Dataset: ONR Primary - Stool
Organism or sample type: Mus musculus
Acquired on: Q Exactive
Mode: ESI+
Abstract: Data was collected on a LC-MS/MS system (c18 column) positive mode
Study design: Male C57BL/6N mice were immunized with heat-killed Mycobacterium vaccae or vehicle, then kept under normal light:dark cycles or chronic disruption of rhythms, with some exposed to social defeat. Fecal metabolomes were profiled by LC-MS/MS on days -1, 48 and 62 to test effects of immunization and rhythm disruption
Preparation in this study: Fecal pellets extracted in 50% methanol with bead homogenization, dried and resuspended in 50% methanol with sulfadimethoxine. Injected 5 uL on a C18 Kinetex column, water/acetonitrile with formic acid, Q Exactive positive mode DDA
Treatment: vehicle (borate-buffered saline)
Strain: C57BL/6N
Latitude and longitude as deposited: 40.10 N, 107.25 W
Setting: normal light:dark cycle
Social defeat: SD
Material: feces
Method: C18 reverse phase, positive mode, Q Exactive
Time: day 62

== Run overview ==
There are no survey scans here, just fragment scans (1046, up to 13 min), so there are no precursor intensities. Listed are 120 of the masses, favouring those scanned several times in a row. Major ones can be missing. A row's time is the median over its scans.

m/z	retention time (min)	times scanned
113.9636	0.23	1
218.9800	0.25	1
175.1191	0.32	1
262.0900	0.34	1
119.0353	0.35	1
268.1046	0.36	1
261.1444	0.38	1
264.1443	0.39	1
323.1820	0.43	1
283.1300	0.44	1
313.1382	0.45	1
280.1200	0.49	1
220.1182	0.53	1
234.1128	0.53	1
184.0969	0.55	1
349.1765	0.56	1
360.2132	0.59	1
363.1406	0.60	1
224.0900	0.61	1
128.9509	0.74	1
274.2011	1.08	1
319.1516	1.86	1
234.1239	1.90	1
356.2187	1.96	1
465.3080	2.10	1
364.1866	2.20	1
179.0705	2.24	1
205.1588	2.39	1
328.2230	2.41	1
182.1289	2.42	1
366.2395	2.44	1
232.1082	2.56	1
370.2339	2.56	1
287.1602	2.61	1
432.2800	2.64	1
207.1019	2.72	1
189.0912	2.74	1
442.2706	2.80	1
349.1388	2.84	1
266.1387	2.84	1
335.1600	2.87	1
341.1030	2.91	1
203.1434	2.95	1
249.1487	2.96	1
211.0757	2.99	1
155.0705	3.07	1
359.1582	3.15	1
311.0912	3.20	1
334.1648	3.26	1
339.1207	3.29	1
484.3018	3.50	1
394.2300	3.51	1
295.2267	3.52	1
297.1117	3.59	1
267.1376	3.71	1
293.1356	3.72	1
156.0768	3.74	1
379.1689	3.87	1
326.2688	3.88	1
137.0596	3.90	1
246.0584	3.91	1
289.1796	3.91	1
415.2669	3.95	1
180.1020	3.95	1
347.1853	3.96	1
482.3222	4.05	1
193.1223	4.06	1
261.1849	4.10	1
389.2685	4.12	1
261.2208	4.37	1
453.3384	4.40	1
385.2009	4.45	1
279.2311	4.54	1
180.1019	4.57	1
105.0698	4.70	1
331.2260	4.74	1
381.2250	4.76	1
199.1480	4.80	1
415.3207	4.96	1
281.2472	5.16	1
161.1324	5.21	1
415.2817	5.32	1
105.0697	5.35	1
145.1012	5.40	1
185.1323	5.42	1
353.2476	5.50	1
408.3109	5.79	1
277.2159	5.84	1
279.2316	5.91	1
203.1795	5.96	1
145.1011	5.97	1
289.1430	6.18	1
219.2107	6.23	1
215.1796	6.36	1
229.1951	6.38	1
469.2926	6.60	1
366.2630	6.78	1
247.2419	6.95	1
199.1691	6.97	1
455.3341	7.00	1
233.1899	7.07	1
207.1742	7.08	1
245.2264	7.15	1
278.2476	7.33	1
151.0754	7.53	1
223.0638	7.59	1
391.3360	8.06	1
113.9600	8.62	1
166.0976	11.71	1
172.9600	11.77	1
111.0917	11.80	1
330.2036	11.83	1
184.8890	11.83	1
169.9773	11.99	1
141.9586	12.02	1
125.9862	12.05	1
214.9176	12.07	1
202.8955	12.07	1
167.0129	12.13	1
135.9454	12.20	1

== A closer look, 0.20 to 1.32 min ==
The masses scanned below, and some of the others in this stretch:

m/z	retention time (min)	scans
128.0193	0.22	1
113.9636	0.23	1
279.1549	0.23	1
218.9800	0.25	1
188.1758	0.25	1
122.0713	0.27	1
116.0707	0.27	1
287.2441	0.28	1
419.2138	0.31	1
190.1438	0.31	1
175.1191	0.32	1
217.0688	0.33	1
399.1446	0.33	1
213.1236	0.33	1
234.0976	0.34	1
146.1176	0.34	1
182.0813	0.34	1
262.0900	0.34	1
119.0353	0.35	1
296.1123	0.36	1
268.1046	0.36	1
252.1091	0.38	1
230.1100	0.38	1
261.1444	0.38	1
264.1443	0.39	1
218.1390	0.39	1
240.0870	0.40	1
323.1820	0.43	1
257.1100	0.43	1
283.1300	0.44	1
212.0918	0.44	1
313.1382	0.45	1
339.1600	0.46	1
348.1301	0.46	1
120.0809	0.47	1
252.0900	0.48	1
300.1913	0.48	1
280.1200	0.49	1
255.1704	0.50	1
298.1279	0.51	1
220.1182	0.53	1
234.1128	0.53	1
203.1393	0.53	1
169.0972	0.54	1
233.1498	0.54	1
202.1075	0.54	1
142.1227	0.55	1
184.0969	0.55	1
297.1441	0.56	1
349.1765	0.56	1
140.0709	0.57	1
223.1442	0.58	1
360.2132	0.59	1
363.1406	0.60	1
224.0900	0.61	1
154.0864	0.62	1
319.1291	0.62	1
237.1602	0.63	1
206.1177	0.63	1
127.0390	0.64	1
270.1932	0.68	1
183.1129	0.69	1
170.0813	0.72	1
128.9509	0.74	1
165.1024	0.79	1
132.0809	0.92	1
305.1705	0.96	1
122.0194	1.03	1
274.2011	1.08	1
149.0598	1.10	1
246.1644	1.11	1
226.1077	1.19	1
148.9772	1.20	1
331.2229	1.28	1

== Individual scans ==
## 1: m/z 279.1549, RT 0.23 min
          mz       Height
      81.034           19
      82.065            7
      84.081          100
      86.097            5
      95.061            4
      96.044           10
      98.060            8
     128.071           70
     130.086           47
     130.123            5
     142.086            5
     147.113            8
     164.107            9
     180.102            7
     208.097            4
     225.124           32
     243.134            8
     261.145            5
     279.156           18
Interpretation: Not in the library, but it fragments like fructosyl-lysine (NC(CCCCNCC(=O)C(O)C(O)C(O)CO)C(=O)O) offset by -30.0106 = -CH2O. That gives C11H22N2O6 ([M+H]+). The formula is firmer than the structure.
Fragment ions:
- 279.156 C11H23N2O6+ precursor
- 261.145 C11H21N2O5+ loss of H2O
- 243.134 C11H19N2O4+ loss of 2 H2O
- 225.124 C11H17N2O3+ loss of 3 H2O
- 208.097 C11H14NO3+
- 180.102 C10H14NO2+
- 164.107 C10H14NO+
- 147.113 C6H15N2O2+
- 142.086 C7H12NO2+
- 130.086 C6H12NO2+
- 128.071 C6H10NO2+
- 98.060 C5H8NO+
- 96.044 C5H6NO+
- 86.097 C5H12N+
- 84.081 C5H10N+
- 82.065 C5H8N+
- 81.034 C5H5O+

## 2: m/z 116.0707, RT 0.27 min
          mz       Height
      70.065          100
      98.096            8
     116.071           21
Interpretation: The ion is C5H10NO2+. Class: Carboxylic acids and derivatives. May be an in-source fragment.
Fragment ions:
- 116.071 C5H10NO2+ precursor
- 70.065 C4H8N+ loss of CH2O2

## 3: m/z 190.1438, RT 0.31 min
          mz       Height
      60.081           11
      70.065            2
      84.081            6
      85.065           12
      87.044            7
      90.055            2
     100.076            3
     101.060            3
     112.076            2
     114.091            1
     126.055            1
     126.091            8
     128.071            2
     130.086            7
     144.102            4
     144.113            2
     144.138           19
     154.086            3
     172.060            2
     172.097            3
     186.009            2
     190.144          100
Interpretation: The ion is C9H20NO3+.
Fragment ions:
- 190.144 C9H20NO3+ precursor
- 144.138 C8H18NO+ loss of CH2O2
- 144.102 C7H14NO2+ loss of C2H6O
- 130.086 C6H12NO2+ loss of C3H8O
- 128.071 C6H10NO2+
- 126.091 C7H12NO+
- 114.091 C6H12NO+ loss of C3H8O2
- 112.076 C6H10NO+
- 101.060 C5H9O2+ loss of C4H11NO
- 100.076 C5H10NO+ loss of C4H10O2
- 90.055 C3H8NO2+
- 87.044 C4H7O2+
- 85.065 C5H9O+
- 84.081 C5H10N+
- 70.065 C4H8N+
- 60.081 C3H10N+

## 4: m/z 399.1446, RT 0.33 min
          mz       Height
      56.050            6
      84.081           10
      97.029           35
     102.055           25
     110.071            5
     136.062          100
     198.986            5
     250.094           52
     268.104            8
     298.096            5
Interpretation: Neutral formula C15H22N6O5S ([M+H]+); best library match S-adenosyl-L-methionine, SMILES C[S+](CCC(N)C(=O)[O-])CC1OC(n2cnc3c(N)ncnc32)C(O)C1O. Belongs to 5-deoxyribonucleosides.
Fragment ions:
- 250.094 C10H12N5O3+ (*CC1OC(n2cnc3c(N)ncnc32)C(O)C1O)
- 136.062 C5H6N5+ protonated adenine
- 102.055 C4H8NO2+
- 97.029 C5H5O2+
- 56.050 C3H6N+

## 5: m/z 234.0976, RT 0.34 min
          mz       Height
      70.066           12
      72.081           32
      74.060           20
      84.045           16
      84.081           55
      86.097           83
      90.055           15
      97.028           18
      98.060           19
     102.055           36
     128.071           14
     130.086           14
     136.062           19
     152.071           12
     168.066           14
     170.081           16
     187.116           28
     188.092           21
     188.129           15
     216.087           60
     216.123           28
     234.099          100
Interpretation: Likely formula C9H15NO6 ([M+H]+, ion C9H16NO6+).
Ranked candidates for C9H15NO6 [M+H]+:
- CC(O)C(NC(=O)CCCC(=O)O)C(=O)O (in silico), p=9%
- CC(O)CC(=O)C(=O)NC(C(=O)O)C(C)O (in silico), p=3%
- something else, p=88%
Fragment ions:
- 234.099 C9H16NO6+ precursor
- 216.087 C9H14NO5+ loss of H2O
- 188.092 C8H14NO4+ loss of CH2O2
- 170.081 C8H12NO3+ loss of CH2O2 + H2O
- 168.066 C8H10NO3+
- 152.071 C8H10NO2+
- 130.086 C6H12NO2+
- 128.071 C6H10NO2+
- 102.055 C4H8NO2+
- 98.060 C5H8NO+
- 97.028 C5H5O2+
- 90.055 C3H8NO2+
- 86.097 C5H12N+
- 84.081 C5H10N+
- 84.045 C4H6NO+
- 74.060 C3H8NO+
- 72.081 C4H10N+
- 70.066 C4H8N+

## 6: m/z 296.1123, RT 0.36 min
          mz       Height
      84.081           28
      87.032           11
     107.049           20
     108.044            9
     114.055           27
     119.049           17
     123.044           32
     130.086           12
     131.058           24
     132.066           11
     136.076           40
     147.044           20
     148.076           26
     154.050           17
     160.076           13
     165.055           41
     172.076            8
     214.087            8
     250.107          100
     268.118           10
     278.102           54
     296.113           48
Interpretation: The ion is C14H18NO6+. Class: Carboxylic acids and derivatives.
Fragment ions:
- 296.113 C14H18NO6+ precursor
- 278.102 C14H16NO5+ loss of H2O
- 268.118 C13H18NO5+ loss of CO
- 250.107 C13H16NO4+ loss of CH2O2
- 214.087 C13H12NO2+
- 172.076 C11H10NO+
- 165.055 C9H9O3+
- 160.076 C10H10NO+
- 154.050 C7H8NO3+
- 148.076 C9H10NO+
- 147.044 C9H7O2+
- 136.076 C8H10NO+
- 132.066 C5H10NO3+
- 130.086 C6H12NO2+
- 123.044 C7H7O2+
- 119.049 C8H7O+
- 114.055 C5H8NO2+
- 108.044 C6H6NO+
- 107.049 C7H7O+
- 84.081 C5H10N+

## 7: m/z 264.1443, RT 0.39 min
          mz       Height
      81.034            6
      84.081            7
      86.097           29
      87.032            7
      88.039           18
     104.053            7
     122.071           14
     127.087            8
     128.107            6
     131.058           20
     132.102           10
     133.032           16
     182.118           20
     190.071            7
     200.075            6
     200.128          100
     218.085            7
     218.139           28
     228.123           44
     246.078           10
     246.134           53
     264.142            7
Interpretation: Likely formula C11H21NO6 ([M+H]+, ion C11H22NO6+). Class: Carboxylic acids and derivatives.
Ranked candidates for C11H21NO6 [M+H]+:
- CC(C)CC(NCC(=O)C(O)C(O)CO)C(=O)O, p=19%
- CC(C)CC(NCC1(O)OCC(O)C1O)C(=O)O (in silico), p=6%
- something else, p=75%
Fragment ions:
- 264.142 C11H22NO6+ precursor
- 246.134 C11H20NO5+ loss of H2O
- 228.123 C11H18NO4+ loss of 2 H2O
- 218.139 C10H20NO4+ loss of CH2O2
- 200.128 C10H18NO3+ loss of CH2O2 + H2O
- 190.071 C7H12NO5+ loss of C4H10O
- 182.118 C10H16NO2+
- 132.102 C6H14NO2+
- 128.107 C7H14NO+
- 88.039 C3H6NO2+
- 86.097 C5H12N+
- 84.081 C5H10N+
- 81.034 C5H5O+

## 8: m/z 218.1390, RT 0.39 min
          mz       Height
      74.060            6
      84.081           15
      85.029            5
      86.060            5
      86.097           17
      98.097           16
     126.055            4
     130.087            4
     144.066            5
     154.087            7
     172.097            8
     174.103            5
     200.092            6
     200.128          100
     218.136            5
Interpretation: The ion is C10H20NO4+.
Fragment ions:
- 200.128 C10H18NO3+ loss of H2O
- 172.097 C8H14NO3+ loss of C2H6O
- 154.087 C8H12NO2+
- 144.066 C6H10NO3+ loss of C4H10O
- 130.087 C6H12NO2+ loss of C4H8O2
- 98.097 C6H12N+
- 86.097 C5H12N+
- 86.060 C4H8NO+
- 85.029 C4H5O2+
- 84.081 C5H10N+
- 74.060 C3H8NO+

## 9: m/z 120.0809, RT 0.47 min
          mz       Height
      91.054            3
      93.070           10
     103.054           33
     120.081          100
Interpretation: The ion is C8H10N+.
Fragment ions:
- 120.081 C8H10N+ precursor
- 103.054 C8H7+ loss of NH3
- 93.070 C7H9+ loss of HCN
- 91.054 C7H7+ loss of CH3N

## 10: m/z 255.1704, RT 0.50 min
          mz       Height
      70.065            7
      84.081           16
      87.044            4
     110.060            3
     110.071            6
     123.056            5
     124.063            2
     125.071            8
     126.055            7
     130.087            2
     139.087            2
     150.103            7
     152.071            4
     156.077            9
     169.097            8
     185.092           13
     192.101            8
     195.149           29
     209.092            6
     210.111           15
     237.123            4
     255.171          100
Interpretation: Best ion formula, uncertain: C13H23N2O3+. The call may need more than this one scan.
Fragment ions:
- 255.171 C13H23N2O3+ precursor
- 195.149 C11H19N2O+ loss of C2H4O2
- 192.101 C11H14NO2+
- 185.092 C8H13N2O3+ loss of C5H10
- 169.097 C8H13N2O2+ loss of C5H10O
- 152.071 C8H10NO2+
- 139.087 C7H11N2O+
- 130.087 C6H12NO2+
- 126.055 C6H8NO2+
- 125.071 C6H9N2O+
- 123.056 C6H7N2O+
- 110.060 C6H8NO+
- 87.044 C4H7O2+
- 84.081 C5H10N+
- 70.065 C4H8N+

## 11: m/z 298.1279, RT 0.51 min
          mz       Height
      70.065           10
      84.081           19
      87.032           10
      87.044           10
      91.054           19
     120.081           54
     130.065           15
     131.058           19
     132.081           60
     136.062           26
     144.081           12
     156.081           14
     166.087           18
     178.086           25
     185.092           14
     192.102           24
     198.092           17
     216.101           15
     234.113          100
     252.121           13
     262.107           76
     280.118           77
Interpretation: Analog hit: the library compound | O=CC(NC(Cc1ccccc1)C(=O)O)C(O)C(O)C(O)CO | [M+H]+ | delta -30.0106 | -CH2O. Formula C14H19NO6, [M+H]+. The formula is firmer than the structure.
Fragment ions:
- 280.118 C14H18NO5+ loss of H2O
- 262.107 C14H16NO4+ loss of 2 H2O
- 234.113 C13H16NO3+ loss of CH2O2 + H2O
- 216.101 C13H14NO2+
- 198.092 C13H12NO+
- 192.102 C11H14NO2+
- 178.086 C10H12NO2+
- 166.087 C9H12NO2+
- 156.081 C11H10N+
- 144.081 C10H10N+
- 132.081 C9H10N+
- 130.065 C9H8N+
- 120.081 C8H10N+
- 91.054 C7H7+
- 87.044 C4H7O2+

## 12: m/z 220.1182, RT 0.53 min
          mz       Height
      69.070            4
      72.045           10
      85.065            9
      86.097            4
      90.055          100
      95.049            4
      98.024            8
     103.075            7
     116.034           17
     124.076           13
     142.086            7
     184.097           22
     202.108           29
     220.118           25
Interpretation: [M+H]+, C9H17NO5, CC(C)(CO)C(O)C(=O)NCCC(=O)O, pantothenic acid [level 2]. (Organooxygen compounds).
Fragment ions:
- 220.118 C9H18NO5+ precursor
- 202.108 C9H16NO4+ loss of H2O
- 184.097 C9H14NO3+ loss of 2 H2O
- 142.086 C7H12NO2+ loss of C2H6O3
- 124.076 C7H10NO+
- 116.034 C4H6NO3+ (*C(=O)NCCC(=O)O)
- 103.075 C5H11O2+ (*C(O)C(C)(C)CO)
- 98.024 C4H4NO2+
- 95.049 C6H7O+
- 90.055 C3H8NO2+
- 86.097 C5H12N+
- 85.065 C5H9O+
- 72.045 C3H6NO+
- 69.070 C5H9+

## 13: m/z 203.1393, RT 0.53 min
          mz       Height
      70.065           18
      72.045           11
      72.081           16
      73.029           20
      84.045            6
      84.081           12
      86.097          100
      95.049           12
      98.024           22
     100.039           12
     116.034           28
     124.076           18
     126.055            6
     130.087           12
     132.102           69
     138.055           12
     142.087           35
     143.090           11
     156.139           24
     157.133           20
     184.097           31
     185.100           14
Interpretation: Likely formula C9H18N2O3 ([M+H]+, ion C9H19N2O3+).
Ranked candidates for C9H18N2O3 [M+H]+:
- H-Beta-Ala-Leu-OH, CC(C)CC(NC(=O)CCN)C(=O)O, p=6%
- Ala-Leu, CC(C)CC(NC(=O)C(C)N)C(=O)O, p=5%
- 2-(3-aminopropanoylamino)-3-methylpentanoic acid, CCC(C)C(NC(=O)CCN)C(=O)O, p=5%
- Ala-Ile, CCC(C)C(NC(=O)C(C)N)C(=O)O, p=3%
- something else, p=81%
Fragment ions:
- 157.133 C8H17N2O+ loss of CH2O2
- 142.087 C7H12NO2+ loss of C2H7NO
- 132.102 C6H14NO2+ loss of C3H5NO
- 130.087 C6H12NO2+ loss of C3H7NO
- 126.055 C6H8NO2+
- 124.076 C7H10NO+
- 116.034 C4H6NO3+ loss of C5H13N
- 100.039 C4H6NO2+
- 98.024 C4H4NO2+
- 95.049 C6H7O+
- 86.097 C5H12N+
- 84.081 C5H10N+
- 84.045 C4H6NO+
- 73.029 C3H5O2+
- 72.081 C4H10N+
- 72.045 C3H6NO+
- 70.065 C4H8N+

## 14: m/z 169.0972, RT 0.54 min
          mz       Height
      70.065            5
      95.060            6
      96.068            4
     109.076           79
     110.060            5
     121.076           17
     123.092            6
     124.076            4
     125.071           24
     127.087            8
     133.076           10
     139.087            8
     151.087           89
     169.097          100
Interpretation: The ion is C8H13N2O2+.
Fragment ions:
- 169.097 C8H13N2O2+ precursor
- 151.087 C8H11N2O+ loss of H2O
- 139.087 C7H11N2O+ loss of CH2O
- 133.076 C8H9N2+ loss of 2 H2O
- 127.087 C6H11N2O+ loss of C2H2O
- 125.071 C6H9N2O+ loss of C2H4O
- 124.076 C7H10NO+ loss of CH3NO
- 123.092 C7H11N2+ loss of CH2O2
- 121.076 C7H9N2+ loss of CH4O2
- 110.060 C6H8NO+ loss of C2H5NO
- 109.076 C6H9N2+ loss of C2H4O2
- 95.060 C5H7N2+ loss of C3H6O2
- 70.065 C4H8N+ loss of C4H5NO2

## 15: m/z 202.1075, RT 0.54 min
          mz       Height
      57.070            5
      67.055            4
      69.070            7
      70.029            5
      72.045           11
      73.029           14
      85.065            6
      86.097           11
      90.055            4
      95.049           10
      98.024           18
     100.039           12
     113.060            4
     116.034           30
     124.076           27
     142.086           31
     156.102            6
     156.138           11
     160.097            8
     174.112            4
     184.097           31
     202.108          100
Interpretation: Elutes with scan 12, and together they fit one molecule, C9H17NO5, as [M+H]+ there and [M+H-H2O]+ here. That would make the ion C9H16NO4+.
Fragment ions:
- 202.108 C9H16NO4+ precursor
- 184.097 C9H14NO3+ loss of H2O
- 174.112 C8H16NO3+ loss of CO
- 160.097 C7H14NO3+ loss of C2H2O
- 156.102 C8H14NO2+ loss of CH2O2
- 142.086 C7H12NO2+ loss of C2H4O2
- 124.076 C7H10NO+ loss of C2H6O3
- 116.034 C4H6NO3+ loss of C5H10O
- 113.060 C6H9O2+ loss of C3H7NO2
- 100.039 C4H6NO2+
- 98.024 C4H4NO2+
- 95.049 C6H7O+
- 90.055 C3H8NO2+
- 86.097 C5H12N+
- 85.065 C5H9O+
- 73.029 C3H5O2+
- 72.045 C3H6NO+
- 70.029 C3H4NO+
- 69.070 C5H9+
- 67.055 C5H7+
- 57.070 C4H9+

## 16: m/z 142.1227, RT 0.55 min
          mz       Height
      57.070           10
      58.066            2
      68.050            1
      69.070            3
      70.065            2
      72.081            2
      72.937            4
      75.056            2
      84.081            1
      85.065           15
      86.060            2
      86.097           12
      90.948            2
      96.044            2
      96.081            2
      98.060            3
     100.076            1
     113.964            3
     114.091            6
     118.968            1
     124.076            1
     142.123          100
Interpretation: The ion is C8H16NO+.
Fragment ions:
- 142.123 C8H16NO+ precursor
- 114.091 C6H12NO+ loss of C2H4
- 100.076 C5H10NO+ loss of C3H6
- 98.060 C5H8NO+ loss of C3H8
- 96.081 C6H10N+ loss of C2H6O
- 86.097 C5H12N+ loss of C3H4O
- 86.060 C4H8NO+ loss of C4H8
- 85.065 C5H9O+ loss of C3H7N
- 84.081 C5H10N+ loss of C3H6O
- 72.081 C4H10N+ loss of C4H6O
- 70.065 C4H8N+ loss of C4H8O
- 69.070 C5H9+ loss of C3H7NO
- 68.050 C4H6N+ loss of C4H10O
- 58.066 C3H8N+ loss of C5H8O
- 57.070 C4H9+ loss of C4H7NO

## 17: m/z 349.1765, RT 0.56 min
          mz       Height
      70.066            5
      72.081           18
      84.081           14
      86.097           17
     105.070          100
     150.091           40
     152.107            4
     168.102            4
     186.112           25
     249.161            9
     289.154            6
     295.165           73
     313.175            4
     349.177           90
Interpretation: By mass alone: 150.091 C9H12NO+, 105.070 C8H9+, 86.097 C5H12N+, 84.081 C5H10N+, 72.081 C4H10N+, 70.066 C4H8N+. Commonly read as 86.097 (leucine or isoleucine immonium), though other structures fit. Candidate ion formulas, none certain: C18H25N2O5+, score 0.44.

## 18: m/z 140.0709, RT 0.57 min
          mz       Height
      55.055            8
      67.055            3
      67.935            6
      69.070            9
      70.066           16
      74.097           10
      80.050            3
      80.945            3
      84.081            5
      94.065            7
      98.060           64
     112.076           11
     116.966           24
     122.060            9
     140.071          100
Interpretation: The ion is C7H10NO2+.
Fragment ions:
- 140.071 C7H10NO2+ precursor
- 122.060 C7H8NO+ loss of H2O
- 112.076 C6H10NO+ loss of CO
- 98.060 C5H8NO+ loss of C2H2O
- 94.065 C6H8N+ loss of CH2O2
- 84.081 C5H10N+ loss of C2O2
- 80.050 C5H6N+ loss of C2H4O2
- 70.066 C4H8N+ loss of C3H2O2
- 69.070 C5H9+ loss of C2HNO2
- 67.055 C5H7+ loss of C2H3NO2
- 55.055 C4H7+ loss of C3H3NO2

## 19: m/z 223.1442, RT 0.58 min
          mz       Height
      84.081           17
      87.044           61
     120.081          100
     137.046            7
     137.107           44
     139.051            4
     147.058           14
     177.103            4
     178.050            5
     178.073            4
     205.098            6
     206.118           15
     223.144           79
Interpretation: Best ion formula, uncertain: C12H19N2O2+.
Fragment ions:
- 223.144 C12H19N2O2+ precursor
- 206.118 C12H16NO2+ loss of NH3
- 177.103 C10H13N2O+ loss of C2H6O
- 139.051 C6H7N2O2+ loss of C6H12
- 137.107 C8H13N2+ loss of C4H6O2
- 120.081 C8H10N+
- 87.044 C4H7O2+
- 84.081 C5H10N+

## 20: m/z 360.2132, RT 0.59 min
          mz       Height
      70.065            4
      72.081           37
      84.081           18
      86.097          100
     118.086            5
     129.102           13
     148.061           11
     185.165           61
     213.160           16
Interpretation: Likely formula C16H29N3O6 ([M+H]+, ion C16H30N3O6+). Class: Polypeptides.
Ranked candidates for C16H29N3O6 [M+H]+:
- Ile-Val-Glu, CCC(C)C(N)C(=O)NC(C(=O)NC(CCC(=O)O)C(=O)O)C(C)C, p=48%
- Leu-Val-Glu, CC(C)CC(N)C(=O)NC(C(=O)NC(CCC(=O)O)C(=O)O)C(C)C, p=6%
- Val-Ile-Glu, CCC(C)C(NC(=O)C(N)C(C)C)C(=O)NC(CCC(=O)O)C(=O)O, p=4%
- something else, p=42%
Fragment ions:
- 213.160 C11H21N2O2+
- 185.165 C10H21N2O+
- 148.061 C5H10NO4+
- 129.102 C6H13N2O+
- 118.086 C5H12NO2+
- 86.097 C5H12N+
- 84.081 C5H10N+
- 72.081 C4H10N+
- 70.065 C4H8N+

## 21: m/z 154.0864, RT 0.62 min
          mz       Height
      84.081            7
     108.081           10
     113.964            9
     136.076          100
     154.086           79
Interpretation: The ion is C8H12NO2+.
Fragment ions:
- 154.086 C8H12NO2+ precursor
- 136.076 C8H10NO+ loss of H2O
- 108.081 C7H10N+ loss of CH2O2
- 84.081 C5H10N+ loss of C3H2O2

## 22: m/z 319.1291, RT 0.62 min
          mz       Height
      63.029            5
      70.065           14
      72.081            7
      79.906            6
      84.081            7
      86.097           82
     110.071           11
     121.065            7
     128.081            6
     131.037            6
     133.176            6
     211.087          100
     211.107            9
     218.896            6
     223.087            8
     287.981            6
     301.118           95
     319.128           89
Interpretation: Likely formula C16H18N2O5 ([M+H]+, ion C16H19N2O5+).
Ranked candidates for C16H18N2O5 [M+H]+:
- 1-(9H-pyrido[3,4-b]indol-1-yl)pentane-1,2,3,4,5-pentol, OCC(O)C(O)C(O)C(O)c1nccc2c1[nH]c1ccccc12 (in silico), p=11%
- OCc1cc2c([nH]c3ccccc32)c(C(O)C(O)C(O)CO)n1, p=6%
- 1-(1H-perimidin-2-yl)pentane-1,2,3,4,5-pentol, OCC(O)C(O)C(O)C(O)C1=Nc2cccc3cccc(c23)N1, p=4%
- something else, p=79%
Fragment ions:
- 319.128 C16H19N2O5+ precursor
- 301.118 C16H17N2O4+ loss of H2O
- 223.087 C14H11N2O+
- 211.107 C10H15N2O3+
- 211.087 C13H11N2O+
- 121.065 C8H9O+
- 86.097 C5H12N+
- 84.081 C5H10N+
- 72.081 C4H10N+
- 70.065 C4H8N+

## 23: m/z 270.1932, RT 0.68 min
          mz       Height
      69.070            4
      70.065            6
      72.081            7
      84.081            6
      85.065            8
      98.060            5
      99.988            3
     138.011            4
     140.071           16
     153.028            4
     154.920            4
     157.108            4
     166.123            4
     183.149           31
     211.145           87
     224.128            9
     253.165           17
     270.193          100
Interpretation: Likely formula C12H23N5O2 ([M+H]+, ion C12H24N5O2+). Class: Carboxylic acids and derivatives.
Ranked candidates for C12H23N5O2 [M+H]+:
- cyclo(L-Leu-Arg), CC(C)CC1NC(=O)C(CCCNC(=N)N)NC1=O, p=45%
- CCC(C)C1NC(=O)C(CCCNC(=N)N)NC1=O (in silico), p=4%
- something else, p=51%
Fragment ions:
- 270.193 C12H24N5O2+ precursor
- 253.165 C12H21N4O2+ loss of NH3
- 211.145 C11H19N2O2+ loss of CH5N3
- 183.149 C10H19N2O+ loss of C2H5N3O
- 166.123 C10H16NO+
- 157.108 C6H13N4O+
- 140.071 C7H10NO2+
- 98.060 C5H8NO+
- 85.065 C5H9O+
- 84.081 C5H10N+
- 72.081 C4H10N+
- 70.065 C4H8N+
- 69.070 C5H9+

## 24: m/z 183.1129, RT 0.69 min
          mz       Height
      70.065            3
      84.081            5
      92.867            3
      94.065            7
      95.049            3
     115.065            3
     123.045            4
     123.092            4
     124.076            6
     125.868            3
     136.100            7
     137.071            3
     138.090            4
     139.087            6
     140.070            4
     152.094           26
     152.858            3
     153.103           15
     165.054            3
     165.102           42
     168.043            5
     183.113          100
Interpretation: Likely formula C9H14N2O2 ([M+H]+, ion C9H15N2O2+).
Ranked candidates for C9H14N2O2 [M+H]+:
- Cc1nc(C)c(C(O)CO)nc1C (in silico), p=13%
- 1-[6-(dimethylamino)-3-pyridinyl]ethane-1,2-diol, CN(C)c1ccc(C(O)CO)cn1, p=4%
- something else, p=83%
Fragment ions:
- 183.113 C9H15N2O2+ precursor
- 165.102 C9H13N2O+ loss of H2O
- 153.103 C8H13N2O+ loss of CH2O
- 152.094 C8H12N2O+•
- 140.070 C7H10NO2+ loss of C2H5N
- 139.087 C7H11N2O+ loss of C2H4O
- 137.071 C7H9N2O+ loss of C2H6O
- 136.100 C8H12N2+•
- 124.076 C7H10NO+ loss of C2H5NO
- 123.092 C7H11N2+ loss of C2H4O2
- 123.045 C7H7O2+ loss of C2H8N2
- 95.049 C6H7O+ loss of C3H8N2O
- 94.065 C6H8N+ loss of C3H7NO2
- 84.081 C5H10N+ loss of C4H5NO2
- 70.065 C4H8N+

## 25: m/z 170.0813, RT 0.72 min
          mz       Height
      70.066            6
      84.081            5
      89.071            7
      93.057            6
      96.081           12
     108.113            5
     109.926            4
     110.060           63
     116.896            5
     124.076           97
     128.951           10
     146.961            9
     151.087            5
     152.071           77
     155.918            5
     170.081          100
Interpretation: The ion is C8H12NO3+.
Fragment ions:
- 170.081 C8H12NO3+ precursor
- 152.071 C8H10NO2+ loss of H2O
- 124.076 C7H10NO+ loss of CH2O2
- 110.060 C6H8NO+ loss of C2H4O2
- 96.081 C6H10N+ loss of C2H2O3
- 84.081 C5H10N+ loss of C3H2O3
- 70.066 C4H8N+

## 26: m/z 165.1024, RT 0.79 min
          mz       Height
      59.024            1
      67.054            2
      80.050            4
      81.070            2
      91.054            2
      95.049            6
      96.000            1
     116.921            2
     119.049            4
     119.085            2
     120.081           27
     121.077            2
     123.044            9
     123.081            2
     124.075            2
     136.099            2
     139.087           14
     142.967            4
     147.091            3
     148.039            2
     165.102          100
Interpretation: The ion is C9H13N2O+.
Ranked candidates for C9H12N2O [M+H]+:
- NC(=O)C(N)Cc1ccccc1, p=35%
- something else, p=65%
Fragment ions:
- 165.102 C9H13N2O+ precursor
- 147.091 C9H11N2+ loss of H2O
- 139.087 C7H11N2O+ loss of C2H2
- 124.075 C7H10NO+ loss of C2H3N
- 123.081 C8H11O+ loss of CH2N2
- 121.077 C7H9N2+ loss of C2H4O
- 120.081 C8H10N+ loss of CH3NO
- 119.049 C8H7O+ loss of CH6N2
- 95.049 C6H7O+ loss of C3H6N2
- 91.054 C7H7+ loss of C2H6N2O
- 81.070 C6H9+ loss of C3H4N2O
- 80.050 C5H6N+ loss of C4H7NO
- 67.054 C5H7+ loss of C4H6N2O

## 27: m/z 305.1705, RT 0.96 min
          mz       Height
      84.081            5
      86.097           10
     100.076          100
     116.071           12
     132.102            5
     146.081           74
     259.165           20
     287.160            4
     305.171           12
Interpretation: Likely formula C13H24N2O6 ([M+H]+, ion C13H25N2O6+). Class: Carboxylic acids and derivatives.
Ranked candidates for C13H24N2O6 [M+H]+:
- CCC(C)C(NC(=O)C(NC(C)C(=O)O)C(C)O)C(=O)O (in silico), p=5%
- CCC(C)C(NC(=O)C(C)NC(C(=O)O)C(C)O)C(=O)O (in silico), p=5%
- something else, p=90%
Fragment ions:
- 305.171 C13H25N2O6+ precursor
- 287.160 C13H23N2O5+ loss of H2O
- 259.165 C12H23N2O4+ loss of CH2O2
- 146.081 C6H12NO3+
- 132.102 C6H14NO2+
- 116.071 C5H10NO2+
- 100.076 C5H10NO+
- 86.097 C5H12N+
- 84.081 C5H10N+

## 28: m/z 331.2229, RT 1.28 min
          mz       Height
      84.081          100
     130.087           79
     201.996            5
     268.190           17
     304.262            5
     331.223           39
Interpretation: Likely formula C16H30N2O5 ([M+H]+, ion C16H31N2O5+). Class: Carboxylic acids and derivatives.
Ranked candidates for C16H30N2O5 [M+H]+:
- NC(CCCCNC(=O)CCCCCCCCC(=O)O)C(=O)O (in silico), p=12%
- NCCCCC(NC(=O)CCCCCCCCC(=O)O)C(=O)O (in silico), p=7%
- something else, p=81%
Fragment ions:
- 331.223 C16H31N2O5+ precursor
- 268.190 C15H26NO3+ loss of CH5NO2
- 130.087 C6H12NO2+
- 84.081 C5H10N+

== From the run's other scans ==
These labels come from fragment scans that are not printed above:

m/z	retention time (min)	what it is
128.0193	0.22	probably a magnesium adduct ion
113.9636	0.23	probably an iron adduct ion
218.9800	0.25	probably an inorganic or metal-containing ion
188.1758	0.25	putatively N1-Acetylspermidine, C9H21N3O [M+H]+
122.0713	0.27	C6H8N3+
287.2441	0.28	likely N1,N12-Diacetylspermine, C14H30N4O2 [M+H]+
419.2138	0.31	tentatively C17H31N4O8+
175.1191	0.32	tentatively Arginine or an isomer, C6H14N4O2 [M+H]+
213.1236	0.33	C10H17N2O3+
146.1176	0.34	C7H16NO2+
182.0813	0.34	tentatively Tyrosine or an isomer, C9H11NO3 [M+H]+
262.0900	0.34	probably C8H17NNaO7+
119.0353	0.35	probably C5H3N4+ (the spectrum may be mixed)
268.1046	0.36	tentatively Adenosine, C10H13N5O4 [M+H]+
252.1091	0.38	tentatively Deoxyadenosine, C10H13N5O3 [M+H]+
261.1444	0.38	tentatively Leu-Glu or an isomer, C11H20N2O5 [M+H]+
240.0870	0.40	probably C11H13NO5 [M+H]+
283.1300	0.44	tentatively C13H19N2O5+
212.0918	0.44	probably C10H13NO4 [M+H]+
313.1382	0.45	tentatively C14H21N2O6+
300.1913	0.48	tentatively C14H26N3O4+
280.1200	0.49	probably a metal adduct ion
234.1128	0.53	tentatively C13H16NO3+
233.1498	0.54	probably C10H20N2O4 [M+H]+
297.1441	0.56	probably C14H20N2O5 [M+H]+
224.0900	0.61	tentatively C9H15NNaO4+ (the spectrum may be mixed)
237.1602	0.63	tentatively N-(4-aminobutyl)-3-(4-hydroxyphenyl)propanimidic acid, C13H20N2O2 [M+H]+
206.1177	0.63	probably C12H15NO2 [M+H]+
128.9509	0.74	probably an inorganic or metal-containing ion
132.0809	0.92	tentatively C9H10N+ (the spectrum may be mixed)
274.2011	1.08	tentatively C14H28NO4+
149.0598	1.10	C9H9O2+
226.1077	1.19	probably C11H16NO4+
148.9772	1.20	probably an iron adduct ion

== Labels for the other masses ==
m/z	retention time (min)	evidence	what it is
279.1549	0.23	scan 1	probably C11H22N2O6 [M+H]+
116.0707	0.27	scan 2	C5H10NO2+
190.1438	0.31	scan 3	C9H20NO3+
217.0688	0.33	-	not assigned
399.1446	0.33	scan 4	putatively S-adenosyl-L-methionine, C15H22N6O5S [M+H]+
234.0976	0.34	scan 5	probably C9H15NO6 [M+H]+
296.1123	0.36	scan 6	C14H18NO6+
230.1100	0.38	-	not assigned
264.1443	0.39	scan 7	probably C11H21NO6 [M+H]+
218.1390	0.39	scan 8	C10H20NO4+
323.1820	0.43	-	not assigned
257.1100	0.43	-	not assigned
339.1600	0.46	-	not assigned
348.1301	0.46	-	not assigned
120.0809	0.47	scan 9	C8H10N+
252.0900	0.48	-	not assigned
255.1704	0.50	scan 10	tentatively C13H23N2O3+
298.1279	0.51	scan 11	probably C14H19NO6 [M+H]+
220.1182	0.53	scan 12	putatively pantothenic acid, C9H17NO5 [M+H]+
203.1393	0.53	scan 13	probably C9H18N2O3 [M+H]+
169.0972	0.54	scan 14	C8H13N2O2+
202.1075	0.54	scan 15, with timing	probably [M+H-H2O]+ of the molecule that gives 220.1182 (putatively pantothenic acid)
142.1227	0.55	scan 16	C8H16NO+
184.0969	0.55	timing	probably [M+H-2H2O]+ of the molecule that gives 220.1182 (putatively pantothenic acid)
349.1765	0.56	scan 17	not assigned
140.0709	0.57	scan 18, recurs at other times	C7H10NO2+ (perhaps background, or a peak's tail)
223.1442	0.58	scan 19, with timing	probably [M+NH4]+ of the molecule that gives 206.1177 (C12H15NO2)
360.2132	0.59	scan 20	probably C16H29N3O6 [M+H]+
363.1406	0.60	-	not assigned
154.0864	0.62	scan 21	C8H12NO2+
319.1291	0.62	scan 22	probably C16H18N2O5 [M+H]+
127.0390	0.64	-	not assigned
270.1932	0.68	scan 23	probably C12H23N5O2 [M+H]+
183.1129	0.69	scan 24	probably C9H14N2O2 [M+H]+
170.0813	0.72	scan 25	C8H12NO3+
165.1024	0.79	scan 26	C9H13N2O+
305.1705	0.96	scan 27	probably C13H24N2O6 [M+H]+
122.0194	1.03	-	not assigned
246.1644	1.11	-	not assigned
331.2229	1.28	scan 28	probably C16H30N2O5 [M+H]+

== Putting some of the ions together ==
- At 0.53 min, 3 masses probably come from one molecule, putatively pantothenic acid (C9H17NO5): 220.1182 [M+H]+, 202.1075 [M+H-H2O]+ and 184.0969 [M+H-2H2O]+.
- At 0.63 min, 2 masses probably come from one molecule, C12H15NO2: 206.1177 [M+H]+ and 223.1442 [M+NH4]+.